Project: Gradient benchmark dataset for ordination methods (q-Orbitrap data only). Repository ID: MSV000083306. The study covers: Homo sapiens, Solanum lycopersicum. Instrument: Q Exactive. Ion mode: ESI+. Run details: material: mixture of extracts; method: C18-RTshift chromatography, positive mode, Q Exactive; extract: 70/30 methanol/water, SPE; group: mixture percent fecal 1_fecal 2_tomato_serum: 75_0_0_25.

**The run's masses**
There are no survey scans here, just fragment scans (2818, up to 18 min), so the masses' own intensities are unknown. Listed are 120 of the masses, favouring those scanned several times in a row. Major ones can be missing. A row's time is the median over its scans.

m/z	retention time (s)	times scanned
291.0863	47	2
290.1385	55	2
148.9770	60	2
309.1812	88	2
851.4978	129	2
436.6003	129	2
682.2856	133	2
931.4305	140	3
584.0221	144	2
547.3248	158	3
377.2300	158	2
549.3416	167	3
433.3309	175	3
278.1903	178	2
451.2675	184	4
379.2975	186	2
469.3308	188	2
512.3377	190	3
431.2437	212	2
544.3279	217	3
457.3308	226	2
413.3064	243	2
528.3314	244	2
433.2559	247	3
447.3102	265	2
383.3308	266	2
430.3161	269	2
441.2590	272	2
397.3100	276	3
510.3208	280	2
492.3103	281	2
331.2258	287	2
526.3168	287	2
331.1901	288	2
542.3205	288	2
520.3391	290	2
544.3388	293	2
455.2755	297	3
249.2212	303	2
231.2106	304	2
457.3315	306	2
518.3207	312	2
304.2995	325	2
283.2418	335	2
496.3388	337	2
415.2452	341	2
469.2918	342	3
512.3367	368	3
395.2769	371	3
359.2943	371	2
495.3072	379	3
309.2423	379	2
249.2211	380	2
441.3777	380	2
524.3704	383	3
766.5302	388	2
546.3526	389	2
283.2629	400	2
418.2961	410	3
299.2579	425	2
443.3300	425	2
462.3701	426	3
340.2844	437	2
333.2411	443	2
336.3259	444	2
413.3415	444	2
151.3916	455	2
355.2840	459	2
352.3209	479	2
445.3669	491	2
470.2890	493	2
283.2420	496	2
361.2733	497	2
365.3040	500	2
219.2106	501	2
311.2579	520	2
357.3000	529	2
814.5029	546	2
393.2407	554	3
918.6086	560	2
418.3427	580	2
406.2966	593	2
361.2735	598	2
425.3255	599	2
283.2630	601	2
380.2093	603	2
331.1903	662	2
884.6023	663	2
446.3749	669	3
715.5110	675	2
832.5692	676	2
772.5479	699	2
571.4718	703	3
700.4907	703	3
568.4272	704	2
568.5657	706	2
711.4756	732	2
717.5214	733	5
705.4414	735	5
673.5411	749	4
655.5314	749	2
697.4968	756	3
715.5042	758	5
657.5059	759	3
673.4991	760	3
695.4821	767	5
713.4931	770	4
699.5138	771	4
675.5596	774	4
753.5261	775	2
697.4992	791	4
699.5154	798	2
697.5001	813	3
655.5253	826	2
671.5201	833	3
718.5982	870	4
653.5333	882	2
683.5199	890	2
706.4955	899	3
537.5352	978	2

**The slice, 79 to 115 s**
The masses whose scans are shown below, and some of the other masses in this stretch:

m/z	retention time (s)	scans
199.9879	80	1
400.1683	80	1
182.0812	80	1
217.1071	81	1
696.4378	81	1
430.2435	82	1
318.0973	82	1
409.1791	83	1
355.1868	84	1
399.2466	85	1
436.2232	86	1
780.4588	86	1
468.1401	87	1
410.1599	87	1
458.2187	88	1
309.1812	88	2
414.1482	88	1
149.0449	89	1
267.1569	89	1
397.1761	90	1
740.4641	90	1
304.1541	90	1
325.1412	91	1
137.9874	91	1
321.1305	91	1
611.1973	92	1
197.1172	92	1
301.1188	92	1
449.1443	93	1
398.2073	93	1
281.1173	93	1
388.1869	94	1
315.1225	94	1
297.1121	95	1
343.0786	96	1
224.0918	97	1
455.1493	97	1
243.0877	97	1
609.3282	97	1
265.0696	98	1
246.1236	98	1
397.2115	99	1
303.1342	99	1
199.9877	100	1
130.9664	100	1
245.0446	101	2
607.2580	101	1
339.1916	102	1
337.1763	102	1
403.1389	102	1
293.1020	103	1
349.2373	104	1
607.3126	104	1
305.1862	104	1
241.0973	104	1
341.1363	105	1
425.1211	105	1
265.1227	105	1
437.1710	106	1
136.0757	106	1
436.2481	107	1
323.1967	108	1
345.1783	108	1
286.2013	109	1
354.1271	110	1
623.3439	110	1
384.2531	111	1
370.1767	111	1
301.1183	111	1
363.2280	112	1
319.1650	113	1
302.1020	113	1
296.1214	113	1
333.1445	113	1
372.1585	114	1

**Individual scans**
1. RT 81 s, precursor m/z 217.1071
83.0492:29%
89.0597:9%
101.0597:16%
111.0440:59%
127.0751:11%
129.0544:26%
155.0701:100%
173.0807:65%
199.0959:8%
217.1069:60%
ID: Tentatively Lactone G (AA-DEG), O=C1CCCCC(=O)OCCOCCO1 or a related isomer (C10H16O5, [M+H]+).
Assigned peaks: 217.1069 C10H17O5+ precursor; 199.0959 C10H15O4+ loss of H2O; 173.0807 C8H13O4+ loss of C2H4O; 155.0701 C8H11O3+ loss of C2H6O2; 129.0544 C6H9O3+ loss of C4H8O2; 127.0751 C7H11O2+ loss of C3H6O3; 111.0440 C6H7O2+ loss of C4H10O3; 101.0597 C5H9O2+ loss of C5H8O3; 89.0597 C4H9O2+ loss of C6H8O3; 83.0492 C5H7O+ loss of C5H10O4
Possible structures for C10H16O5 [M+H]+ (probability): Lactone G (AA-DEG), O=C1CCCCC(=O)OCCOCCO1 37%; other 63%

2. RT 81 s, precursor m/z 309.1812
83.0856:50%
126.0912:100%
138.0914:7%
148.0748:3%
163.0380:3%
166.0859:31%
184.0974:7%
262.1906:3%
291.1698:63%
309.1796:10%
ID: Ion C16H25N2O4+; neutral C16H24N2O4, RDBE 6; structure open.
Assigned peaks: 309.1796 C16H25N2O4+ precursor; 291.1698 C16H23N2O3+ loss of H2O; 184.0974 C9H14NO3+ loss of C7H11NO; 166.0859 C9H12NO2+ loss of C7H13NO2; 138.0914 C8H12NO+ loss of C8H13NO3; 126.0912 C7H12NO+ loss of C9H13NO3; 83.0856 C6H11+

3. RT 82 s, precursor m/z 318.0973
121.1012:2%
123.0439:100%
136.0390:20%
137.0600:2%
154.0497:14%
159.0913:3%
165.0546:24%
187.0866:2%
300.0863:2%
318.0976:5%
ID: Ion C16H16NO6+, likely [M+H]+ of C16H15NO6; structure open. Likely class: Benzene and substituted derivatives.
Assigned peaks: 318.0976 C16H16NO6+ precursor; 165.0546 C9H9O3+ loss of C7H7NO3; 154.0497 C7H8NO3+ loss of C9H8O3; 136.0390 C7H6NO2+ loss of C9H10O4; 123.0439 C7H7O2+ loss of C9H9NO4
Possible structures for C16H15NO6 [M+H]+ (probability): O=C(CCc1ccc(O)c(O)c1)Nc1ccc(O)cc1C(=O)O 29%; other 71%

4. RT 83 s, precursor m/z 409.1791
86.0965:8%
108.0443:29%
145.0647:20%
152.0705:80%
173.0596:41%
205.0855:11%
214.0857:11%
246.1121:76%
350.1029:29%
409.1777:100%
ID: Candidate ion formulas, none certain: C20H29N2O5S+, score 0.63. The first would be C20H28N2O5S as [M+H]+. Under C20H29N2O5S+: fragments: 246.1121 C14H16NO3+, 214.0857 C13H12NO2+, 205.0855 C12H13O3+, 173.0596 C11H9O2+, 152.0705 C8H10NO2+, 145.0647 C10H9O+, 108.0443 C6H6NO+, 86.0965 C5H12N+. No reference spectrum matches.

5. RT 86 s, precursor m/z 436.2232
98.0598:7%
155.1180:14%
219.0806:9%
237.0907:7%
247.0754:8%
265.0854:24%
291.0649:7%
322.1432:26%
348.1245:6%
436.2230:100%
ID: Ion C25H30N3O4+, likely [M+H]+ of C25H29N3O4; structure open.
Assigned peaks: 436.2230 C25H30N3O4+ precursor; 322.1432 C20H20NO3+ loss of C5H10N2O; 291.0649 C18H11O4+ loss of C7H19N3; 265.0854 C17H13O3+ loss of C8H17N3O; 247.0754 C17H11O2+ loss of C8H19N3O2; 237.0907 C16H13O2+ loss of C9H17N3O2; 219.0806 C16H11O+; 155.1180 C8H15N2O+; 98.0598 C5H8NO+
Possible structures for C25H29N3O4 [M+H]+ (probability): Cadabicine, O=C1C=Cc2ccc(O)c(c2)Oc2ccc(cc2)C=CC(=O)NCCCNCCCCN1 16%; O=C1C=Cc2ccc(cc2)Oc2cc(ccc2O)C=CC(=O)NCCCNCCCCN1 (in silico) 3%; other 81%

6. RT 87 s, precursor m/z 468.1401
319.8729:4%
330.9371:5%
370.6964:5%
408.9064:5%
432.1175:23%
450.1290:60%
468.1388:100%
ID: Neutral losses: H2O to 450.1290. Candidate ion formulas, none certain: C23H22N3O8+, score 0.83. The first would be C23H21N3O8 as [M+H]+. Under C23H22N3O8+: assigned ions: 450.1290 C23H20N3O7+, 432.1175 C23H18N3O6+. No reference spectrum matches.

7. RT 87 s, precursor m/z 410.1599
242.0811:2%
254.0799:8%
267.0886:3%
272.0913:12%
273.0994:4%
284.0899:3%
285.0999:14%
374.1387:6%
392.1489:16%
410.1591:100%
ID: Ion C23H24NO6+, likely [M+H]+ of C23H23NO6; structure open.
Assigned peaks: 410.1591 C23H24NO6+ precursor; 392.1489 C23H22NO5+ loss of H2O; 374.1387 C23H20NO4+ loss of 2 H2O; 285.0999 C16H15NO4+•; 273.0994 C15H15NO4+•; 272.0913 C15H14NO4+ loss of C8H10O2; 267.0886 C16H13NO3+•; 242.0811 C14H12NO3+ loss of C9H12O3

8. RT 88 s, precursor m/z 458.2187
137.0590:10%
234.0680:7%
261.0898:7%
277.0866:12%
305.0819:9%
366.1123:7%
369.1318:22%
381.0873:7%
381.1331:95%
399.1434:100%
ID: Ion C25H32NO7+, likely [M]+ of C25H32NO7; structure open.
Assigned peaks: 399.1434 C22H23O7+ loss of C3H9N; 381.1331 C22H21O6+; 369.1318 C21H21O6+ loss of C4H11NO; 137.0590 C8H9O2+
Possible structures for C25H32NO7 [M]+ (probability): COc1cc(C2Oc3c(OC)cc(C=CC(=O)OCC[N+](C)(C)C)cc3C2CO)ccc1O (in silico) 11%; other 89%

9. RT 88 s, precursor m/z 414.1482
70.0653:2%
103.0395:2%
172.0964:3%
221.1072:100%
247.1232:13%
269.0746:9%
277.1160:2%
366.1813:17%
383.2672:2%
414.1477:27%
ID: Ion C21H24N3O4S+, likely [M+H]+ of C21H23N3O4S; structure open.
Assigned peaks: 414.1477 C21H24N3O4S+ precursor; 366.1813 C21H24N3O3+ loss of OS; 269.0746 C15H13N2OS+ loss of C6H11NO3; 247.1232 C17H15N2+ loss of C4H9NO4S; 221.1072 C15H13N2+ loss of C6H11NO4S
Possible structures for C21H23N3O4S [M+H]+ (probability): O=C(O)COCCN1CCN(C2=Nc3ccccc3S(=O)c3ccccc32)CC1 (in silico) 20%; other 80%

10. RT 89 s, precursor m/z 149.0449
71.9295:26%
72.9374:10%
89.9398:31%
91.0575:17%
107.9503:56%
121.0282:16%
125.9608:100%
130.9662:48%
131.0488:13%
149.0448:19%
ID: No formula scored well. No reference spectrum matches.

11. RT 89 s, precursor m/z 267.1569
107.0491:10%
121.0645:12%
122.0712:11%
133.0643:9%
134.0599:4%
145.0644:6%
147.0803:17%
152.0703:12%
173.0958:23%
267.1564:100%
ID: Small ions: 122.0712 C6H8N3+, 121.0645 C8H9O+. No formula scored well. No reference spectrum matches.

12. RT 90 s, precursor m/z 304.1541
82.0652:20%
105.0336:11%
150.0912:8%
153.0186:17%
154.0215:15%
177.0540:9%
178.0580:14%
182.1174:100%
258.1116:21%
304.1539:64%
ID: Level 3: C17H21NO4 | [M+H]+ | Cocaine or isomer | COC(=O)C1C(OC(=O)c2ccccc2)CC2CCC1N2C.
Assigned peaks: 304.1539 C17H22NO4+ precursor; 182.1174 C10H16NO2+ loss of C7H6O2; 150.0912 C9H12NO+ loss of C8H10O3; 105.0336 C7H5O+ loss of C10H17NO3; 82.0652 C5H8N+

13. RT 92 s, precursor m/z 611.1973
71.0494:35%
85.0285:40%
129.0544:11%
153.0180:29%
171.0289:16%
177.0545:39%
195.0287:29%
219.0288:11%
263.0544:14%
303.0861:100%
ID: [M+H]+ of C28H34O15: Neohesperidin, COc1ccc(C2CC(=O)c3c(O)cc(OC4OC(CO)C(O)C(O)C4OC4OC(C)C(O)C(O)C4O)cc3O2)cc1O, or an isomer much like it. Likely class: Flavonoids.
Assigned peaks: 303.0861 C16H15O6+; 263.0544 C13H11O6+; 219.0288 C11H7O5+; 195.0287 C9H7O5+; 177.0545 C10H9O3+; 171.0289 C7H7O5+; 153.0180 C7H5O4+; 129.0544 C6H9O3+; 85.0285 C4H5O2+; 71.0494 C4H7O+

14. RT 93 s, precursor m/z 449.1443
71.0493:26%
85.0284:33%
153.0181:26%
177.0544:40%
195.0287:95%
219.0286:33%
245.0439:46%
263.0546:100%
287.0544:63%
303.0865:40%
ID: Composition C22H25O10+; not identified further.
Assigned peaks: 303.0865 C16H15O6+ loss of C6H10O4; 287.0544 C15H11O6+ loss of C7H14O4; 263.0546 C13H11O6+ loss of C9H14O4; 245.0439 C13H9O5+; 219.0286 C11H7O5+; 195.0287 C9H7O5+; 177.0544 C10H9O3+; 153.0181 C7H5O4+; 85.0284 C4H5O2+; 71.0493 C4H7O+

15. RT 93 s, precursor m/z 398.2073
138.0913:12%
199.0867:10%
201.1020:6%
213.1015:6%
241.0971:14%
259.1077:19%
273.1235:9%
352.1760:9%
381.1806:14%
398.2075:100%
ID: Ion C22H28N3O4+, likely [M+H]+ of C22H27N3O4; structure open.
Assigned peaks: 398.2075 C22H28N3O4+ precursor; 381.1806 C22H25N2O4+ loss of NH3; 273.1235 C15H17N2O3+ loss of C7H11NO; 259.1077 C14H15N2O3+ loss of C8H13NO; 241.0971 C14H13N2O2+ loss of C8H15NO2; 213.1015 C13H13N2O+ loss of C9H15NO3; 201.1020 C12H13N2O+ loss of C10H15NO3; 199.0867 C12H11N2O+ loss of C10H17NO3; 138.0913 C8H12NO+

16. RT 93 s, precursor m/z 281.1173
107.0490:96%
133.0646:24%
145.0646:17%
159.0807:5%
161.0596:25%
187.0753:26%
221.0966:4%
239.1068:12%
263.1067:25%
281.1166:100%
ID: Composition C18H17O3+; not identified further.
Assigned peaks: 281.1166 C18H17O3+ precursor; 263.1067 C18H15O2+ loss of H2O; 239.1068 C16H15O2+ loss of C2H2O; 187.0753 C12H11O2+ loss of C6H6O; 161.0596 C10H9O2+ loss of C8H8O; 159.0807 C11H11O+ loss of C7H6O2; 145.0646 C10H9O+ loss of C8H8O2; 133.0646 C9H9O+ loss of C9H8O2; 107.0490 C7H7O+ loss of C11H10O2

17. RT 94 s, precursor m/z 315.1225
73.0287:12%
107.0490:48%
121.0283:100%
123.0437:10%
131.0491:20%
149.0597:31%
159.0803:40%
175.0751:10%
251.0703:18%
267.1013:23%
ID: Tentatively O=C(c1ccc(O)cc1)C1COC(c2ccc(O)cc2)C1CO or a related isomer (C18H18O5, [M+H]+).
Assigned peaks: 267.1013 C17H15O3+ loss of CH4O2; 251.0703 C16H11O3+; 175.0751 C11H11O2+ loss of C7H8O3; 159.0803 C11H11O+ loss of C7H8O4; 149.0597 C9H9O2+ loss of C9H10O3; 131.0491 C9H7O+ loss of C9H12O4; 123.0437 C7H7O2+ loss of C11H12O3; 121.0283 C7H5O2+ loss of C11H14O3; 107.0490 C7H7O+; 73.0287 C3H5O2+
Possible structures for C18H18O5 [M+H]+ (probability): O=C(c1ccc(O)cc1)C1COC(c2ccc(O)cc2)C1CO 47%; other 53%

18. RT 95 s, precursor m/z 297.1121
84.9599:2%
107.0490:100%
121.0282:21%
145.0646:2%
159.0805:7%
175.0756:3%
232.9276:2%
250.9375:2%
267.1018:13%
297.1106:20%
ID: Comes out with scan 17, and the two masses fit one molecule, C18H18O5, as [M+H]+ there and [M+H-H2O]+ here. That would make the ion C18H17O4+.
Assigned peaks: 297.1106 C18H17O4+ precursor; 267.1018 C17H15O3+ loss of CH2O; 159.0805 C11H11O+ loss of C7H6O3; 121.0282 C7H5O2+ loss of C11H12O2; 107.0490 C7H7O+ loss of C11H10O3

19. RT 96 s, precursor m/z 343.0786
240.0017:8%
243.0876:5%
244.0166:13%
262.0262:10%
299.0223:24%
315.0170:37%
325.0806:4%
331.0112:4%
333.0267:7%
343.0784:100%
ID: No formula scored well. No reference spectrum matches.

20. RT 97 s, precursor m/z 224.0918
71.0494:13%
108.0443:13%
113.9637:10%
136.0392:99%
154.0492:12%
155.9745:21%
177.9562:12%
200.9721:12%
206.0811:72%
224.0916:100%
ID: Neutral losses: H2O to 206.0811. Candidate ion formulas, none certain: C11H14NO4+, score 0.93. The first would be C11H13NO4 as [M+H]+. Under C11H14NO4+: assigned ions: 206.0811 C11H12NO3+, 154.0492 C7H8NO3+, 136.0392 C7H6NO2+, 108.0443 C6H6NO+, 71.0494 C4H7O+. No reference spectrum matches.

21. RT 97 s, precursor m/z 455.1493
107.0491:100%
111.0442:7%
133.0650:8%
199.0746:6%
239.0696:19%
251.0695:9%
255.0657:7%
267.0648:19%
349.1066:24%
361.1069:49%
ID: Ion C28H23O6+, likely [M+H]+ of C28H22O6; structure open.
Assigned peaks: 361.1069 C22H17O5+ loss of C6H6O; 349.1066 C21H17O5+ loss of C7H6O; 267.0648 C16H11O4+ loss of C12H12O2; 255.0657 C15H11O4+; 251.0695 C16H11O3+; 239.0696 C15H11O3+; 199.0746 C13H11O2+; 133.0650 C9H9O+; 111.0442 C6H7O2+; 107.0491 C7H7O+
Possible structures for C28H22O6 [M+H]+ (probability): Ampelopsin F, Oc1ccc(C2c3c(O)cc(O)cc3C3c4c(O)cc(O)cc4C2C3c2ccc(O)cc2)cc1 36%; Oc1ccc(CC2=C(c3cc(O)cc(O)c3)C(c3ccc(O)cc3)c3c(O)cc(O)cc32)cc1 19%; Pallidol, Oc1ccc(C2c3c(O)cc(O)cc3C3C(c4ccc(O)cc4)c4c(O)cc(O)cc4C23)cc1 17%; Ampelopsin D, Oc1ccc(C=C2c3cc(O)cc(O)c3C(c3cc(O)cc(O)c3)C2c2ccc(O)cc2)cc1 5%; Oc1ccc(C2c3cc(O)cc(O)c3C3C(c4ccc(O)cc4)c4cc(O)cc(O)c4C23)cc1 3%; other 20%

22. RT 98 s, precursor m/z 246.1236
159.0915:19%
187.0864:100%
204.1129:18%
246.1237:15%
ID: Ion C13H16N3O2+, likely [M+H]+ of C13H15N3O2; structure open.
Assigned peaks: 246.1237 C13H16N3O2+ precursor; 204.1129 C11H14N3O+ loss of C2H2O; 187.0864 C11H11N2O+ loss of C2H5NO; 159.0915 C10H11N2+ loss of C3H5NO2
Possible structures for C13H15N3O2 [M+H]+ (probability): N-(1,5-dimethyl-2-oxo-3H-1,4-benzodiazepin-3-yl)acetamide, CC(=O)NC1N=C(C)c2ccccc2N(C)C1=O 4%; CC(=O)NC1CC2C(=O)Nc3ccccc3N2C1 4%; 4-Acetamidoantipyrine, CC(=O)Nc1c(C)n(C)n(-c2ccccc2)c1=O 3%; other 89%

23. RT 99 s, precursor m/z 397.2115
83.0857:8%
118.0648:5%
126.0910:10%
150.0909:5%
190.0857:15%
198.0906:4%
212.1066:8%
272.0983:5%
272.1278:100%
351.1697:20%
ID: Tentative composition C23H29N2O4+.
Assigned peaks: 351.1697 C21H23N2O3+ loss of C2H6O; 272.1278 C16H18NO3+ loss of C7H11NO; 212.1066 C14H14NO+ loss of C9H15NO3; 190.0857 C11H12NO2+; 150.0909 C9H12NO+; 126.0910 C7H12NO+; 118.0648 C8H8N+; 83.0857 C6H11+

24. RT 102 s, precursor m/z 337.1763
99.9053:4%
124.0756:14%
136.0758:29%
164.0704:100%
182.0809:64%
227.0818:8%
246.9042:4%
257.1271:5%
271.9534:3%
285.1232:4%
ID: Small ions: 136.0758 C8H10NO+, 124.0756 C7H10NO+. Commonly read as 136.0758 (tyrosine immonium), though other structures fit. Candidate ion formulas, none certain: C17H25N2O5+, score 0.24. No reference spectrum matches.

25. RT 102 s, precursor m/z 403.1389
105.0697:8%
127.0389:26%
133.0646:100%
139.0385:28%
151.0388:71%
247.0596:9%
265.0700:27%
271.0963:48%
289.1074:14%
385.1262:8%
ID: Tentative composition C21H23O8+.
Assigned peaks: 289.1074 C16H17O5+ loss of C5H6O3; 271.0963 C16H15O4+ loss of C5H8O4; 265.0700 C13H13O6+ loss of C8H10O2; 247.0596 C13H11O5+ loss of C8H12O3; 151.0388 C8H7O3+; 139.0385 C7H7O3+; 133.0646 C9H9O+; 127.0389 C6H7O3+; 105.0697 C8H9+

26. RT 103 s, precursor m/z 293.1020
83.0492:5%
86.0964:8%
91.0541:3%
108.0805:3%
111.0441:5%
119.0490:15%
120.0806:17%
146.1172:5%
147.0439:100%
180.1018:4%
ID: Neutral losses: C6H10O4 to 147.0439. Small ions: 146.1172 C7H16NO2+, 120.0806 C8H10N+, 86.0964 C5H12N+, 83.0492 C5H7O+. Commonly read as 120.0806 (phenylalanine immonium), though other structures fit. No formula scored well. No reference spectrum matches.

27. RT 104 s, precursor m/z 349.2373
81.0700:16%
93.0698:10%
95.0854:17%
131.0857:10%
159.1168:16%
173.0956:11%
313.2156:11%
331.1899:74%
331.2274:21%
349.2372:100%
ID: Composition C21H33O4+; not identified further.
Assigned peaks: 349.2372 C21H33O4+ precursor; 331.2274 C21H31O3+ loss of H2O; 313.2156 C21H29O2+ loss of 2 H2O; 173.0956 C12H13O+ loss of C9H20O3; 159.1168 C12H15+ loss of C9H18O4; 131.0857 C10H11+; 95.0854 C7H11+; 93.0698 C7H9+; 81.0700 C6H9+

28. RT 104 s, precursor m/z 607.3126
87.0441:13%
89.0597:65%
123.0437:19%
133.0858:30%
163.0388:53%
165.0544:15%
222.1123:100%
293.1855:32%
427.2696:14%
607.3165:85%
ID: Small ions: 123.0437 C7H7O2+, 89.0597 C4H9O2+, 87.0441 C4H7O2+. Commonly read as 89.0597 (polyethylene glycol unit), though other structures fit. Candidate ion formulas, none certain: C33H43N4O7+, score 0.38. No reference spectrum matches.

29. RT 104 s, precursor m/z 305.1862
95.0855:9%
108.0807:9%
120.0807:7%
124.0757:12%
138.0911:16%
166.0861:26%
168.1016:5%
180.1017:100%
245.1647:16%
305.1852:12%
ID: Composition C17H25N2O3+; not identified further.
Assigned peaks: 305.1852 C17H25N2O3+ precursor; 245.1647 C15H21N2O+ loss of C2H4O2; 180.1017 C10H14NO2+ loss of C7H11NO; 168.1016 C9H14NO2+ loss of C8H11NO; 166.0861 C9H12NO2+ loss of C8H13NO; 138.0911 C8H12NO+ loss of C9H13NO2; 124.0757 C7H10NO+ loss of C10H15NO2; 120.0807 C8H10N+ loss of C9H15NO3; 108.0807 C7H10N+ loss of C10H15NO3; 95.0855 C7H11+

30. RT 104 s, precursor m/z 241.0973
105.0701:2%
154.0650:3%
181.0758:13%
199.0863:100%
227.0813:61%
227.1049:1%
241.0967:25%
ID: Ion C14H13N2O2+, likely [M+H]+ of C14H12N2O2; structure open.
Assigned peaks: 241.0967 C14H13N2O2+ precursor; 227.0813 C13H11N2O2+ loss of CH2; 199.0863 C12H11N2O+ loss of C2H2O; 181.0758 C12H9N2+ loss of C2H4O2
Possible structures for C14H12N2O2 [M+H]+ (probability): COC(=O)c1cc2c([nH]c3ccccc32)c(C)n1 10%; other 90%

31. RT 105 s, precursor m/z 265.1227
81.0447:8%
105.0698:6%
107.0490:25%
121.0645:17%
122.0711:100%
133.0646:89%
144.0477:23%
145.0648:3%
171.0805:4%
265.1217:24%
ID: Tentative composition C18H17O2+. This scan alone may not settle the call.
Assigned peaks: 265.1217 C18H17O2+ precursor; 133.0646 C9H9O+ loss of C9H8O; 121.0645 C8H9O+ loss of C10H8O; 107.0490 C7H7O+ loss of C11H10O; 105.0698 C8H9+ loss of C10H8O2

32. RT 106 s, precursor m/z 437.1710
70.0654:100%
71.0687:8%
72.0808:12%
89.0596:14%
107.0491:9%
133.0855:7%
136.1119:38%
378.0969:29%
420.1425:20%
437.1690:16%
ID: Neutral losses: C3H9N to 378.0969. Candidate ion formulas, none certain: C24H25N2O6+, score 0.81; C16H29N4O8S+, score 0.18. Under C24H25N2O6+: peaks explained: 420.1425 C24H22NO6+, 378.0969 C21H16NO6+, 136.1119 C9H14N+, 107.0491 C7H7O+, 72.0808 C4H10N+, 70.0654 C4H8N+. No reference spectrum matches.

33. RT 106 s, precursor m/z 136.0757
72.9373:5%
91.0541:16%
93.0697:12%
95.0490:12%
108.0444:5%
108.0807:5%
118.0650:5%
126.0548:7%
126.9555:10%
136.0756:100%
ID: Composition C8H10NO+; not identified further.
Assigned peaks: 136.0756 C8H10NO+ precursor; 118.0650 C8H8N+ loss of H2O; 108.0807 C7H10N+ loss of CO; 108.0444 C6H6NO+ loss of C2H4; 95.0490 C6H7O+ loss of C2H3N; 93.0697 C7H9+ loss of HNCO; 91.0541 C7H7+ loss of CH3NO

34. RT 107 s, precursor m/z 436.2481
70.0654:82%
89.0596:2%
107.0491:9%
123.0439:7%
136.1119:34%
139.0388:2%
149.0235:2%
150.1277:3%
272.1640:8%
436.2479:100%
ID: Tentative composition C27H34NO4+.
Assigned peaks: 436.2479 C27H34NO4+ precursor; 272.1640 C17H22NO2+ loss of C10H12O2; 136.1119 C9H14N+; 123.0439 C7H7O2+; 107.0491 C7H7O+; 70.0654 C4H8N+

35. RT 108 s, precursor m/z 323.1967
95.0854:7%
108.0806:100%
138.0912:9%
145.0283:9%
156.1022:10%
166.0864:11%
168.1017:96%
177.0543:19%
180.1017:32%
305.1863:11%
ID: Tentative composition C17H27N2O4+.
Assigned peaks: 305.1863 C17H25N2O3+ loss of H2O; 180.1017 C10H14NO2+ loss of C7H13NO2; 177.0543 C10H9O3+ loss of C7H18N2O; 168.1017 C9H14NO2+ loss of C8H13NO2; 166.0864 C9H12NO2+ loss of C8H15NO2; 156.1022 C8H14NO2+ loss of C9H13NO2; 145.0283 C9H5O2+; 138.0912 C8H12NO+ loss of C9H15NO3; 108.0806 C7H10N+; 95.0854 C7H11+

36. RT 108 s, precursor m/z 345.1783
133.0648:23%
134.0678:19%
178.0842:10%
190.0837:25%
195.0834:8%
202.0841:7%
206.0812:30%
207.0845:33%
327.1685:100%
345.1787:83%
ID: Neutral losses: H2O to 327.1685. No formula scored well. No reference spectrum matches.

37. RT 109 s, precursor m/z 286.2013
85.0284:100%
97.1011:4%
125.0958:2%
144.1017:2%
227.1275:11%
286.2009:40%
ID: Composition C15H28NO4+; not identified further.
Assigned peaks: 286.2009 C15H28NO4+ precursor; 227.1275 C12H19O4+ loss of C3H9N; 85.0284 C4H5O2+

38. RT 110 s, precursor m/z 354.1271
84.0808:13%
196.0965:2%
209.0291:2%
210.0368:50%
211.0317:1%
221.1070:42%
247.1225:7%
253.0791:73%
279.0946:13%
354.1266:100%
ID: Ion C19H20N3O2S+, likely [M+H]+ of C19H19N3O2S; structure open.
Assigned peaks: 354.1266 C19H20N3O2S+ precursor; 279.0946 C17H15N2S+ loss of C2H5NO2; 253.0791 C15H13N2S+ loss of C4H7NO2; 247.1225 C17H15N2+ loss of C2H5NO2S; 221.1070 C15H13N2+ loss of C4H7NO2S; 210.0368 C13H8NS+ loss of C6H12N2O2; 84.0808 C5H10N+
Possible structures for C19H19N3O2S [M+H]+ (probability): O=C(O)CN1CCN(C2=Nc3ccccc3Sc3ccccc32)CC1 (in silico) 20%; other 80%

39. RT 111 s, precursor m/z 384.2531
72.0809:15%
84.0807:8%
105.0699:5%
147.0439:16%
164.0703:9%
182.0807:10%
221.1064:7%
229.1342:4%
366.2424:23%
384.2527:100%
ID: Tentative composition C24H34NO3+.
Assigned peaks: 384.2527 C24H34NO3+ precursor; 366.2424 C24H32NO2+ loss of H2O; 182.0807 C9H12NO3+; 164.0703 C9H10NO2+; 147.0439 C9H7O2+; 105.0699 C8H9+; 84.0807 C5H10N+; 72.0809 C4H10N+
Possible structures for C24H33NO3 [M+H]+ (probability): CCCCCCC(=Cc1ccccc1)CN(C)CC(O)c1ccc(O)c(O)c1 32%; other 68%

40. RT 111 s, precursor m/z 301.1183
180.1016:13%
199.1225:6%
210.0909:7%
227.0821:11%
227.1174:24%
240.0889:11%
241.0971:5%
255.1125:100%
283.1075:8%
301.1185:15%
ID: Composition C16H17N2O4+; not identified further.
Assigned peaks: 301.1185 C16H17N2O4+ precursor; 283.1075 C16H15N2O3+ loss of H2O; 255.1125 C15H15N2O2+ loss of CH2O2; 241.0971 C14H13N2O2+ loss of C2H4O2; 240.0889 C14H12N2O2+•; 227.1174 C14H15N2O+ loss of C2H2O3; 227.0821 C13H11N2O2+ loss of C3H6O2; 210.0909 C14H12NO+ loss of C2H5NO3; 199.1225 C13H15N2+ loss of C3H2O4; 180.1016 C10H14NO2+ loss of C6H3NO2

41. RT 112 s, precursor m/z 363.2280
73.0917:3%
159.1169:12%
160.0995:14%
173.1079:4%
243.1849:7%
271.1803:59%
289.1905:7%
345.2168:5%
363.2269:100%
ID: C20H31N2O4+ fits the precursor's mass; [M+H]+ of C20H30N2O4. Structure not assigned.
Assigned peaks: 363.2269 C20H31N2O4+ precursor; 345.2168 C20H29N2O3+ loss of H2O; 289.1905 C17H25N2O2+ loss of C3H6O2; 271.1803 C17H23N2O+ loss of C3H8O3; 243.1849 C16H23N2+ loss of C4H8O4; 173.1079 C11H13N2+ loss of C9H18O4; 160.0995 C10H12N2+•; 159.1169 C12H15+

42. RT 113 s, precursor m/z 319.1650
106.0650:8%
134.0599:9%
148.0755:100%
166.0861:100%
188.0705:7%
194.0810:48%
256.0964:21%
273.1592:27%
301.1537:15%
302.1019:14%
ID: Ion C17H23N2O4+, likely [M+H]+ of C17H22N2O4; structure open.
Assigned peaks: 301.1537 C17H21N2O3+ loss of H2O; 273.1592 C16H21N2O2+ loss of CH2O2; 256.0964 C15H14NO3+; 194.0810 C10H12NO3+ loss of C7H11NO; 188.0705 C11H10NO2+ loss of C6H13NO2; 166.0861 C9H12NO2+ loss of C8H11NO2; 148.0755 C9H10NO+ loss of C8H13NO3; 134.0599 C8H8NO+ loss of C9H15NO3; 106.0650 C7H8N+

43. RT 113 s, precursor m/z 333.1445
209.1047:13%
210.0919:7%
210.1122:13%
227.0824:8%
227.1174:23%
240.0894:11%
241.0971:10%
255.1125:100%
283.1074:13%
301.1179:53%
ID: Ion C17H21N2O5+, likely [M+H]+ of C17H20N2O5; structure open.
Assigned peaks: 301.1179 C16H17N2O4+ loss of CH4O; 283.1074 C16H15N2O3+; 255.1125 C15H15N2O2+ loss of C2H6O3; 241.0971 C14H13N2O2+ loss of C3H8O3; 240.0894 C14H12N2O2+•; 227.1174 C14H15N2O+ loss of C3H6O4; 210.1122 C11H16NO3+ loss of C6H5NO2; 210.0919 C14H12NO+ loss of C3H9NO4; 209.1047 C11H15NO3+•

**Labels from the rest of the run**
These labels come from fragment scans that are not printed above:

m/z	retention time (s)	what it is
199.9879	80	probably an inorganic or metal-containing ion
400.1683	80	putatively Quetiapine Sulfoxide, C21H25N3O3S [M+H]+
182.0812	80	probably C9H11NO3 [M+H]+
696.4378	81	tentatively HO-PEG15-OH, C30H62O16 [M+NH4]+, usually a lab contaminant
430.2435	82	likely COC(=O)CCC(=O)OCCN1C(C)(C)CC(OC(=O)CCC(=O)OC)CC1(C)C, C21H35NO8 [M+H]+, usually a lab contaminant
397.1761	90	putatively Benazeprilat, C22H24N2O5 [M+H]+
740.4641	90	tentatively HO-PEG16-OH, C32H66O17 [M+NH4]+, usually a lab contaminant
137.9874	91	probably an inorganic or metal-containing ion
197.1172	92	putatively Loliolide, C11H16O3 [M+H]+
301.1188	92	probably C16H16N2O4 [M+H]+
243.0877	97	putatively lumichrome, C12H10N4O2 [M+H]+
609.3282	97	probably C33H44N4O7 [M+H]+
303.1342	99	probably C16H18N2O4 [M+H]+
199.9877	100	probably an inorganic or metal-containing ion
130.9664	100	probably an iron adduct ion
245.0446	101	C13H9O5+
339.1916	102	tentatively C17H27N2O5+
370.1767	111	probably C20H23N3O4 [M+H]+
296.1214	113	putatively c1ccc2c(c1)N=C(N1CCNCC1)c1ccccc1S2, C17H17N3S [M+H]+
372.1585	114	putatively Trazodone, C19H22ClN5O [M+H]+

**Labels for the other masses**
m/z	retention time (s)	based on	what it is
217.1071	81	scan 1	tentatively Lactone G (AA-DEG) or an isomer, C10H16O5 [M+H]+, usually a lab contaminant
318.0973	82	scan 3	probably C16H15NO6 [M+H]+
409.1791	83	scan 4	unknown
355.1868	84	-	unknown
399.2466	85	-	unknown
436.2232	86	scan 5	probably C25H29N3O4 [M+H]+
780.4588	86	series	probably an ethoxylated polymer, one of a series 44.026 Da apart in neutral mass
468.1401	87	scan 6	unknown
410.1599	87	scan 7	probably C23H23NO6 [M+H]+
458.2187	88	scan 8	probably C25H32NO7 [M]+
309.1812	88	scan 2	C16H25N2O4+
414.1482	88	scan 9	probably C21H23N3O4S [M+H]+
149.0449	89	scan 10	unknown
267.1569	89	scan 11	unknown
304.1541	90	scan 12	tentatively Cocaine or an isomer, C17H21NO4 [M+H]+
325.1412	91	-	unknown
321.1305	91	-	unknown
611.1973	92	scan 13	Neohesperidin or an isomer, C28H34O15 [M+H]+
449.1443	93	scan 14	C22H25O10+
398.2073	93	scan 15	probably C22H27N3O4 [M+H]+
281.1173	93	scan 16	C18H17O3+
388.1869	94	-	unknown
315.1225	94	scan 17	tentatively O=C(c1ccc(O)cc1)C1COC(c2ccc(O)cc2)C1CO or an isomer, C18H18O5 [M+H]+
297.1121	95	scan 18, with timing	probably [M+H-H2O]+ of the molecule that gives 315.1225 (tentatively O=C(c1ccc(O)cc1)C1COC(c2ccc(O)cc2)C1CO or an isomer)
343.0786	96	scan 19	unknown
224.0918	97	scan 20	unknown
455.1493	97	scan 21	probably C28H22O6 [M+H]+
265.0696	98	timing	probably [M+Na]+ of the molecule that gives 243.0877 (putatively lumichrome)
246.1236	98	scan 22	probably C13H15N3O2 [M+H]+
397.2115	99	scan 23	tentatively C23H29N2O4+
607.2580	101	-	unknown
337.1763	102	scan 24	unknown
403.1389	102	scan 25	tentatively C21H23O8+
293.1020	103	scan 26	unknown
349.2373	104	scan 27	C21H33O4+
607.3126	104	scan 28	unknown
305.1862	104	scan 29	C17H25N2O3+
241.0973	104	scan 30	probably C14H12N2O2 [M+H]+
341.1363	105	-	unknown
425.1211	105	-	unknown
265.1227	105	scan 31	tentatively C18H17O2+
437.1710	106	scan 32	unknown
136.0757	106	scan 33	C8H10NO+
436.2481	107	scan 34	tentatively C27H34NO4+
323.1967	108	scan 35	tentatively C17H27N2O4+
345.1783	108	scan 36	unknown
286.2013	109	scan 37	C15H28NO4+
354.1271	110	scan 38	probably C19H19N3O2S [M+H]+
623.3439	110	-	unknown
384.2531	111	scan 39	tentatively C24H34NO3+
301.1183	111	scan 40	C16H17N2O4+
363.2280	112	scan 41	probably C20H30N2O4 [M+H]+
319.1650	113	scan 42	probably C17H22N2O4 [M+H]+
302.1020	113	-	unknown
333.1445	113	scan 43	probably C17H20N2O5 [M+H]+

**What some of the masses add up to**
- At 94 s, 2 masses probably come from one molecule, tentatively O=C(c1ccc(O)cc1)C1COC(c2ccc(O)cc2)C1CO or an isomer (C18H18O5): 315.1225 [M+H]+ and 297.1121 [M+H-H2O]+.
- At 97 s, 2 masses probably come from one molecule, putatively lumichrome (C12H10N4O2): 243.0877 [M+H]+ and 265.0696 [M+Na]+.